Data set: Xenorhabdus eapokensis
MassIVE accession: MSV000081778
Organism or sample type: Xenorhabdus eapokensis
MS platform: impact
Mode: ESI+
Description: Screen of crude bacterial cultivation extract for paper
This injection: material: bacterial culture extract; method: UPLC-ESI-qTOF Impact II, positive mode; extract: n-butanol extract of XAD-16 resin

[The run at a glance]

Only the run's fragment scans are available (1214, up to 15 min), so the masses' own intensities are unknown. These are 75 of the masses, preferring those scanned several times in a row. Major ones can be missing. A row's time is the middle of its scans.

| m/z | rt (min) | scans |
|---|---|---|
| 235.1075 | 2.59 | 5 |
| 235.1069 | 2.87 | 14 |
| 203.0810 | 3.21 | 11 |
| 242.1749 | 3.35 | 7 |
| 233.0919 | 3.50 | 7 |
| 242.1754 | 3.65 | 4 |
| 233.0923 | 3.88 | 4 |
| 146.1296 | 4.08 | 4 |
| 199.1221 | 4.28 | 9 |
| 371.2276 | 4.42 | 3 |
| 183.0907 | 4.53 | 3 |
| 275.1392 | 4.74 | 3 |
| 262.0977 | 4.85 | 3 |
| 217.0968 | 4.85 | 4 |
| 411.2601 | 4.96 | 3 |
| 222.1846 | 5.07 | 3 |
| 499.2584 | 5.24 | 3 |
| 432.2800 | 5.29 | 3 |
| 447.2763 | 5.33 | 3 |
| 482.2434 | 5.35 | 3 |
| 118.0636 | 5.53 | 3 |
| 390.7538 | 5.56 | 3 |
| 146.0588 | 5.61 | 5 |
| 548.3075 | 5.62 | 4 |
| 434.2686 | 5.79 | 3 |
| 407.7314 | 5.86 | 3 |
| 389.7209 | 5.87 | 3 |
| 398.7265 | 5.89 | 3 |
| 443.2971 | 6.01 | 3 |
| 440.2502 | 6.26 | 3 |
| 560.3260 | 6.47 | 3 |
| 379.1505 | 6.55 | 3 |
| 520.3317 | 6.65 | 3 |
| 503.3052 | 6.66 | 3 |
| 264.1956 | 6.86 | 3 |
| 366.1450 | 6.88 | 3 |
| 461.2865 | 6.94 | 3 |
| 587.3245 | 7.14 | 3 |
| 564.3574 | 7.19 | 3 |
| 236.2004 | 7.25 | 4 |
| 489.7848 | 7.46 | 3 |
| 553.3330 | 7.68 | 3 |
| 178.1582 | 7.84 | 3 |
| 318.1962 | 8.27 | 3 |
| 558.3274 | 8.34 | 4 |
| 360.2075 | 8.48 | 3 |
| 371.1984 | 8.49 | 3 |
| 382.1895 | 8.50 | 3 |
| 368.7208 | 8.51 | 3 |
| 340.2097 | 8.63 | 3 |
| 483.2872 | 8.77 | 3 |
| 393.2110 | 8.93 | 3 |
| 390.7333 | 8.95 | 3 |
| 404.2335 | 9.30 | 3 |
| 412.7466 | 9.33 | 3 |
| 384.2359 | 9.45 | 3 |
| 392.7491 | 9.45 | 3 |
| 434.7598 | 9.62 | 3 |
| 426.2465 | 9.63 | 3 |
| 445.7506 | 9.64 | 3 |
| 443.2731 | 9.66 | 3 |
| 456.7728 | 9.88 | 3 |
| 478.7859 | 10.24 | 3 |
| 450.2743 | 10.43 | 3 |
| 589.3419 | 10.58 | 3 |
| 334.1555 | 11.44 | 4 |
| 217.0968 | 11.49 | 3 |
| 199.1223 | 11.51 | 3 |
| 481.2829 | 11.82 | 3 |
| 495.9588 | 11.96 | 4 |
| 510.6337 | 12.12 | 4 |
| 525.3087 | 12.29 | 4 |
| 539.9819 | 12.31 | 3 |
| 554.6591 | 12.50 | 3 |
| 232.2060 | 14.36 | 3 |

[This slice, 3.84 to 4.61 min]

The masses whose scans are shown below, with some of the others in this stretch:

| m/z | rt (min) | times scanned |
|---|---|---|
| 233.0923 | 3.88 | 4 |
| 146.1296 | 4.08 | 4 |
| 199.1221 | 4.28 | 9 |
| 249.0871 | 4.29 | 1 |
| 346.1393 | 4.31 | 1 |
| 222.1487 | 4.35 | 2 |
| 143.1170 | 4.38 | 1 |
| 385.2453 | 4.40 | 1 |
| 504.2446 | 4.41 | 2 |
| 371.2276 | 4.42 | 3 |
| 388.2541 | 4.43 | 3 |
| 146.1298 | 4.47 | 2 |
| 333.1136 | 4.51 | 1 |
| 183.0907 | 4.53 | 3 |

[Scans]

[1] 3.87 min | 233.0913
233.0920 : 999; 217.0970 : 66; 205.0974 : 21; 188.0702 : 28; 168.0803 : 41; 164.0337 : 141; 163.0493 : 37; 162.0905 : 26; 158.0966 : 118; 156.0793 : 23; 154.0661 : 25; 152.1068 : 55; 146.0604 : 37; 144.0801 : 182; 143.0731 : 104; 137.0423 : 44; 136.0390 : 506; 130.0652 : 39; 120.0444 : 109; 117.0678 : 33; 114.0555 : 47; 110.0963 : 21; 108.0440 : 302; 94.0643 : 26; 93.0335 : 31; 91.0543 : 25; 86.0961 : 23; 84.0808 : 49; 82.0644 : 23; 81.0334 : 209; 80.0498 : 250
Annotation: Likely formula C12H12N2O3 ([M+H]+, ion C12H13N2O3+). (p = 0.93).
Annotated peaks: 233.0920 C12H13N2O3+ precursor; 205.0974 C11H13N2O2+ (loss of CO); 188.0702 C11H10NO2+ (loss of CH3NO); 164.0337 C8H6NO3+ (loss of C4H7N); 163.0493 C8H7N2O2+ (loss of C4H6O); 162.0905 C10H12NO+ (loss of C2HNO2); 158.0966 C11H12N+ (loss of CHNO3); 156.0793 C11H10N+ (loss of CH3NO3); 154.0661 C11H8N+ (loss of CH5NO3); 146.0604 C9H8NO+ (loss of C3H5NO2); 136.0390 C7H6NO2+ (loss of C5H7NO); 130.0652 C9H8N+; 120.0444 C7H6NO+; 114.0555 C5H8NO2+; 108.0440 C6H6NO+; 94.0643 C6H8N+; 93.0335 C6H5O+; 91.0543 C7H7+; 82.0644 C5H8N+; 81.0334 C5H5O+; 80.0498 C5H6N+
Ranked candidates for C12H12N2O3 [M+H]+: O=C1Nc2cc(O)ccc2C(=O)N2CCCC12 10%; O=C1Nc2ccc(O)cc2C(=O)N2CCCC12 (in silico) 5%; other 85%

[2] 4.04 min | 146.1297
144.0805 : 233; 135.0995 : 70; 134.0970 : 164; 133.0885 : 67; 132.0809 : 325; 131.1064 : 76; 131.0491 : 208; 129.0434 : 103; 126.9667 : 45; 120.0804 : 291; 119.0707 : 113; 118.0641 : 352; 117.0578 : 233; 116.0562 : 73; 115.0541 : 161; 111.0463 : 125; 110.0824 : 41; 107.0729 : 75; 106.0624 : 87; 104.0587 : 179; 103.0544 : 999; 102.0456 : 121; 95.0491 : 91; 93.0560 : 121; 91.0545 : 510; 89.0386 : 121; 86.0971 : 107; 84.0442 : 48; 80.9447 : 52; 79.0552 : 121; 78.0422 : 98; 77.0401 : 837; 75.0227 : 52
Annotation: Fragments with one fitting formula: 86.0971 C5H12N+.

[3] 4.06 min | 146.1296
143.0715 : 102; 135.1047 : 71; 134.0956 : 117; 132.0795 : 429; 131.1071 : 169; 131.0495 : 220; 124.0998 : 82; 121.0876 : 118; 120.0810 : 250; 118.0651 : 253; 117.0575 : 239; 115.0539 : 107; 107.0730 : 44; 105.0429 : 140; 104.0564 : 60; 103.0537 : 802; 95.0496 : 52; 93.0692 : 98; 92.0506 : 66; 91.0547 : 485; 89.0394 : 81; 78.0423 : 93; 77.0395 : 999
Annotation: Unknown.

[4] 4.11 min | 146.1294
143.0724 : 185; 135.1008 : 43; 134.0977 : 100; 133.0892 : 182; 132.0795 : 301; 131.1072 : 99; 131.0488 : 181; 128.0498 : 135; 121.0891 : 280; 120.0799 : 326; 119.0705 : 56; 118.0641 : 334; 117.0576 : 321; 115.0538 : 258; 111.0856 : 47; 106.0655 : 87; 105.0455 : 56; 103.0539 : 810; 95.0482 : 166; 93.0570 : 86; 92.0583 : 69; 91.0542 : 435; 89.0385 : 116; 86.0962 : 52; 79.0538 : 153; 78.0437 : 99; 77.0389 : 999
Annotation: Fragments with one fitting formula: 86.0962 C5H12N+.

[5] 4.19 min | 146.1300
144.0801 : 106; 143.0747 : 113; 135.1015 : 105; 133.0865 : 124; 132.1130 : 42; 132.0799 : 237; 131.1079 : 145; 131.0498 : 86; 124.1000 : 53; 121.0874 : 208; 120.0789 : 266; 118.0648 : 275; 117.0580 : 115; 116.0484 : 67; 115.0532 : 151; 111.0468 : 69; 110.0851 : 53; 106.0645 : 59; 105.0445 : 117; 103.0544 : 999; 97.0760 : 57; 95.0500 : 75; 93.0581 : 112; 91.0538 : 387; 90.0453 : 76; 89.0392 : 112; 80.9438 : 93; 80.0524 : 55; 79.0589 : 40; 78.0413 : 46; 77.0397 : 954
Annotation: Fragments with one fitting formula: 131.1079 C7H15O2+.

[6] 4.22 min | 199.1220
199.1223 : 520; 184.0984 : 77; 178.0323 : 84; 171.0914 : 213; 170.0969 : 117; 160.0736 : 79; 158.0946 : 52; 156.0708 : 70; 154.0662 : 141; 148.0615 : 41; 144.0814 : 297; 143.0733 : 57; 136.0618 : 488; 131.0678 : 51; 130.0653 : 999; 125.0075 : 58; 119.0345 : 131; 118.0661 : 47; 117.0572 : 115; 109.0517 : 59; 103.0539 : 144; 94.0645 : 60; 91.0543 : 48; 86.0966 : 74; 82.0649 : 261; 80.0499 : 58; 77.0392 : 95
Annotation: The ion is C13H15N2+. (p = 1.00).
Annotated peaks: 199.1223 C13H15N2+ precursor; 171.0914 C11H11N2+ (loss of C2H4); 170.0969 C12H12N+ (loss of CH3N); 158.0946 C11H12N+ (loss of C2H3N); 154.0662 C11H8N+ (loss of C2H7N); 130.0653 C9H8N+ (loss of C4H7N); 118.0661 C8H8N+ (loss of C5H7N); 103.0539 C8H7+ (loss of C5H8N2); 94.0645 C6H8N+; 91.0543 C7H7+; 82.0649 C5H8N+; 80.0499 C5H6N+; 77.0392 C6H5+
Ranked candidates for C13H16N2O [M+H-H2O]+: 1H-indol-3-yl(pyrrolidin-2-yl)methanol, OC(c1c[nH]c2ccccc12)C1CCCN1 9%; 3-(1H-indol-5-yl)piperidin-3-ol, OC1(c2ccc3[nH]ccc3c2)CCCNC1 3%; other 88%

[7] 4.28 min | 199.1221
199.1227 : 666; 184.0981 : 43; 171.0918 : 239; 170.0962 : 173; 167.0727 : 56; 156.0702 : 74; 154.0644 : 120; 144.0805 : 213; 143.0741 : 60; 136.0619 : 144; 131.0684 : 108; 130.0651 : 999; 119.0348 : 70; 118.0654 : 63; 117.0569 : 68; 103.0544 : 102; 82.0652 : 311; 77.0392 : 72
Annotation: The ion is C13H15N2+. (p = 1.00).
Annotated peaks: 199.1227 C13H15N2+ precursor; 171.0918 C11H11N2+ (loss of C2H4); 170.0962 C12H12N+ (loss of CH3N); 154.0644 C11H8N+ (loss of C2H7N); 130.0651 C9H8N+ (loss of C4H7N); 118.0654 C8H8N+ (loss of C5H7N); 103.0544 C8H7+ (loss of C5H8N2); 82.0652 C5H8N+; 77.0392 C6H5+
Ranked candidates for C13H16N2O [M+H-H2O]+: 1H-indol-3-yl(pyrrolidin-2-yl)methanol, OC(c1c[nH]c2ccccc12)C1CCCN1 9%; 3-(1H-indol-5-yl)piperidin-3-ol, OC1(c2ccc3[nH]ccc3c2)CCCNC1 3%; other 88%

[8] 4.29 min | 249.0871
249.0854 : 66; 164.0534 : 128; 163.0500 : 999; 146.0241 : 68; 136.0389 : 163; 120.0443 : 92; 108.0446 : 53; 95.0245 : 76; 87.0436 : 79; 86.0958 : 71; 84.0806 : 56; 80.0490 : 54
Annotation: Likely formula C12H12N2O4 ([M+H]+, ion C12H13N2O4+). (p = 0.89).
Annotated peaks: 249.0854 C12H13N2O4+ precursor; 163.0500 C8H7N2O2+ (loss of C4H6O2); 136.0389 C7H6NO2+; 120.0443 C7H6NO+; 108.0446 C6H6NO+; 95.0245 C4H3N2O+; 87.0436 C4H7O2+; 80.0490 C5H6N+
Ranked candidates for C12H12N2O4 [M+H]+: 4-(8-hydroxy-4-oxoquinazolin-3(4H)-yl)butanoic acid, O=C(O)CCCn1cnc2c(O)cccc2c1=O 31%; 2-(2,4-dioxo-1H-quinazolin-3-yl)butanoic acid, CCC(C(=O)O)n1c(=O)[nH]c2ccccc2c1=O 5%; O=C(O)CCCn1cnc2cc(O)ccc2c1=O (in silico) 4%; other 60%

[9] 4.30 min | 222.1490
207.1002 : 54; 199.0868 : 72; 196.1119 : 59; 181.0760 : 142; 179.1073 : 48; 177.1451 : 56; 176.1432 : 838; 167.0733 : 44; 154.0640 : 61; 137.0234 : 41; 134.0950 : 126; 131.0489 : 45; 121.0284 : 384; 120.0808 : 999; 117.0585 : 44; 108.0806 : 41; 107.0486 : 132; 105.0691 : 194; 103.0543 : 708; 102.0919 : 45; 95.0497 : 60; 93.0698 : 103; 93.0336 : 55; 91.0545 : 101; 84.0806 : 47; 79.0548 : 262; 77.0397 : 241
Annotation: The ion is C13H20NO2+. (p = 0.98).
Annotated peaks: 179.1073 C11H15O2+ (loss of C2H5N); 176.1432 C12H18N+ (loss of CH2O2); 121.0284 C7H5O2+; 120.0808 C8H10N+; 108.0806 C7H10N+; 107.0486 C7H7O+; 105.0691 C8H9+; 103.0543 C8H7+; 102.0919 C5H12NO+; 95.0497 C6H7O+; 93.0698 C7H9+; 93.0336 C6H5O+; 91.0545 C7H7+; 84.0806 C5H10N+; 79.0548 C6H7+; 77.0397 C6H5+

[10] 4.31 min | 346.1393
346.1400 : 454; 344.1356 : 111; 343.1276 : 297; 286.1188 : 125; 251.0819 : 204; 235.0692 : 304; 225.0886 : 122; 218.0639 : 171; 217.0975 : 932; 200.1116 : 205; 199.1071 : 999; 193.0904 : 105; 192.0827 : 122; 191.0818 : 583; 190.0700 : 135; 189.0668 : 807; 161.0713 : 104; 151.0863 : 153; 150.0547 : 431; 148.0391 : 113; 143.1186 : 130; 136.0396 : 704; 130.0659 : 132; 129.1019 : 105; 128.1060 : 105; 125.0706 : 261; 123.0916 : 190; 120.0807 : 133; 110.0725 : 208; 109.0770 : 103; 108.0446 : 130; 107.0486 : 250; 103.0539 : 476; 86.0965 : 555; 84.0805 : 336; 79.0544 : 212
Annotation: Formula candidates: C17H20N3O5+, score 0.43. Precursor loses C2H4O2 to 286.1188, C5H7NO3 to 217.0975. Fragments with one fitting formula: 109.0770 C6H9N2+, 86.0965 C5H12N+, 84.0805 C5H10N+, 79.0544 C6H7+.

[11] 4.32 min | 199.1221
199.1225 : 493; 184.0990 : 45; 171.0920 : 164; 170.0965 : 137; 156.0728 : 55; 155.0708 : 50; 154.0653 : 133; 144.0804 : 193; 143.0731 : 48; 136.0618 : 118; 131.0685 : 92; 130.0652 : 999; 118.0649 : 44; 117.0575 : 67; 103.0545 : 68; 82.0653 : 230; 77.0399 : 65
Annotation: The ion is C13H15N2+. (p = 1.00).
Annotated peaks: 199.1225 C13H15N2+ precursor; 171.0920 C11H11N2+ (loss of C2H4); 170.0965 C12H12N+ (loss of CH3N); 154.0653 C11H8N+ (loss of C2H7N); 130.0652 C9H8N+ (loss of C4H7N); 118.0649 C8H8N+ (loss of C5H7N); 103.0545 C8H7+ (loss of C5H8N2); 82.0653 C5H8N+; 77.0399 C6H5+
Ranked candidates for C13H16N2O [M+H-H2O]+: 1H-indol-3-yl(pyrrolidin-2-yl)methanol, OC(c1c[nH]c2ccccc12)C1CCCN1 9%; 3-(1H-indol-5-yl)piperidin-3-ol, OC1(c2ccc3[nH]ccc3c2)CCCNC1 3%; other 88%

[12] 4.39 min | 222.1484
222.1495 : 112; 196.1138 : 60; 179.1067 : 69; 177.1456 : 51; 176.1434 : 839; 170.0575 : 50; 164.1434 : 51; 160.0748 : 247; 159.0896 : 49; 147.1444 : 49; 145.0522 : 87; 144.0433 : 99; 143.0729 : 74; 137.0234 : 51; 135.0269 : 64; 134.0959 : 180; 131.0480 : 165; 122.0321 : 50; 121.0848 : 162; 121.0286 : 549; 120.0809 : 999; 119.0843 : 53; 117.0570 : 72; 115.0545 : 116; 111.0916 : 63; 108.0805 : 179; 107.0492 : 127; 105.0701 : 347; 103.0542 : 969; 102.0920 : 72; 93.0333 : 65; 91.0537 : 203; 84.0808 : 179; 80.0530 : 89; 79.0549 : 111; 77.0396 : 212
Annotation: The ion is C13H20NO2+. (p = 1.00).
Annotated peaks: 222.1495 C13H20NO2+ precursor; 179.1067 C11H15O2+ (loss of C2H5N); 176.1434 C12H18N+ (loss of CH2O2); 164.1434 C11H18N+ (loss of C2H2O2); 160.0748 C10H10NO+; 121.0286 C7H5O2+; 120.0809 C8H10N+; 119.0843 C9H11+; 115.0545 C9H7+; 108.0805 C7H10N+; 107.0492 C7H7O+; 105.0701 C8H9+; 103.0542 C8H7+; 102.0920 C5H12NO+; 93.0333 C6H5O+; 91.0537 C7H7+; 84.0808 C5H10N+; 79.0549 C6H7+; 77.0396 C6H5+

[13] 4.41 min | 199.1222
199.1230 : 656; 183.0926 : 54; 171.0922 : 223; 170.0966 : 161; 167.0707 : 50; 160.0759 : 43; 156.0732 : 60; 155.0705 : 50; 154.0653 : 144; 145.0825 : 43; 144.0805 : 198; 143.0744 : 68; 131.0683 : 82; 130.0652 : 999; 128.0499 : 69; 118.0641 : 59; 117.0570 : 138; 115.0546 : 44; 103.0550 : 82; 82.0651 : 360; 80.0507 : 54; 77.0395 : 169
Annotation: The ion is C13H15N2+. (p = 1.00).
Annotated peaks: 199.1230 C13H15N2+ precursor; 183.0926 C12H11N2+ (loss of CH4); 171.0922 C11H11N2+ (loss of C2H4); 170.0966 C12H12N+ (loss of CH3N); 154.0653 C11H8N+ (loss of C2H7N); 130.0652 C9H8N+ (loss of C4H7N); 128.0499 C9H6N+ (loss of C4H9N); 118.0641 C8H8N+ (loss of C5H7N); 115.0546 C9H7+ (loss of C4H8N2); 103.0550 C8H7+ (loss of C5H8N2); 82.0651 C5H8N+; 80.0507 C5H6N+; 77.0395 C6H5+
Ranked candidates for C13H16N2O [M+H-H2O]+: 1H-indol-3-yl(pyrrolidin-2-yl)methanol, OC(c1c[nH]c2ccccc12)C1CCCN1 9%; 3-(1H-indol-5-yl)piperidin-3-ol, OC1(c2ccc3[nH]ccc3c2)CCCNC1 3%; other 88%

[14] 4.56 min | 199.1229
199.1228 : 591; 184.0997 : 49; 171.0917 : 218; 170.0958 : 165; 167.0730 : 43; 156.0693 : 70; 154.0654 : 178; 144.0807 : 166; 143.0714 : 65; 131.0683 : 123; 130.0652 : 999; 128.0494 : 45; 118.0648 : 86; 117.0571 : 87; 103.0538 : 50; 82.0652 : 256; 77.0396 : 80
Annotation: The ion is C13H15N2+. (p = 1.00).
Annotated peaks: 199.1228 C13H15N2+ precursor; 171.0917 C11H11N2+ (loss of C2H4); 170.0958 C12H12N+ (loss of CH3N); 154.0654 C11H8N+ (loss of C2H7N); 130.0652 C9H8N+ (loss of C4H7N); 128.0494 C9H6N+ (loss of C4H9N); 118.0648 C8H8N+ (loss of C5H7N); 103.0538 C8H7+ (loss of C5H8N2); 82.0652 C5H8N+; 77.0396 C6H5+
Ranked candidates for C13H16N2O [M+H-H2O]+: 1H-indol-3-yl(pyrrolidin-2-yl)methanol, OC(c1c[nH]c2ccccc12)C1CCCN1 9%; 3-(1H-indol-5-yl)piperidin-3-ol, OC1(c2ccc3[nH]ccc3c2)CCCNC1 3%; other 88%

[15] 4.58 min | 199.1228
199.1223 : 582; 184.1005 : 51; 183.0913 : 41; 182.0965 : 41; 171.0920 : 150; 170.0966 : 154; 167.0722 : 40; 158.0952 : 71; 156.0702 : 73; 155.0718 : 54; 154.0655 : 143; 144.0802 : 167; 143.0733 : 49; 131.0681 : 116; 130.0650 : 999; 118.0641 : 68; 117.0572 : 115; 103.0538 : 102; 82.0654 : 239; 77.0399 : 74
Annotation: The ion is C13H15N2+. (p = 1.00).
Annotated peaks: 199.1223 C13H15N2+ precursor; 183.0913 C12H11N2+ (loss of CH4); 182.0965 C13H12N+ (loss of NH3); 171.0920 C11H11N2+ (loss of C2H4); 170.0966 C12H12N+ (loss of CH3N); 158.0952 C11H12N+ (loss of C2H3N); 154.0655 C11H8N+ (loss of C2H7N); 130.0650 C9H8N+ (loss of C4H7N); 118.0641 C8H8N+ (loss of C5H7N); 103.0538 C8H7+ (loss of C5H8N2); 82.0654 C5H8N+; 77.0399 C6H5+
Ranked candidates for C13H16N2O [M+H-H2O]+: 1H-indol-3-yl(pyrrolidin-2-yl)methanol, OC(c1c[nH]c2ccccc12)C1CCCN1 9%; 3-(1H-indol-5-yl)piperidin-3-ol, OC1(c2ccc3[nH]ccc3c2)CCCNC1 3%; other 88%

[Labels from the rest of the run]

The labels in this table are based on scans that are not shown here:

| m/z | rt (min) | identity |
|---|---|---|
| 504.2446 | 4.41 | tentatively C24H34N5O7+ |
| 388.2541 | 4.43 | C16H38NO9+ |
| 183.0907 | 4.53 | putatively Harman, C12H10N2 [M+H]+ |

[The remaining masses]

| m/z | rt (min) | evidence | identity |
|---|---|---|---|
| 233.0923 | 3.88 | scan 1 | probably C12H12N2O3 [M+H]+ |
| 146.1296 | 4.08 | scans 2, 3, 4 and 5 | unassigned |
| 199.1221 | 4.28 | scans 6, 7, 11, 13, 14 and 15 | C13H15N2+ |
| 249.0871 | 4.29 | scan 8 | probably C12H12N2O4 [M+H]+ |
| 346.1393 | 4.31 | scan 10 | unassigned |
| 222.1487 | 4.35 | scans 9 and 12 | C13H20NO2+ |
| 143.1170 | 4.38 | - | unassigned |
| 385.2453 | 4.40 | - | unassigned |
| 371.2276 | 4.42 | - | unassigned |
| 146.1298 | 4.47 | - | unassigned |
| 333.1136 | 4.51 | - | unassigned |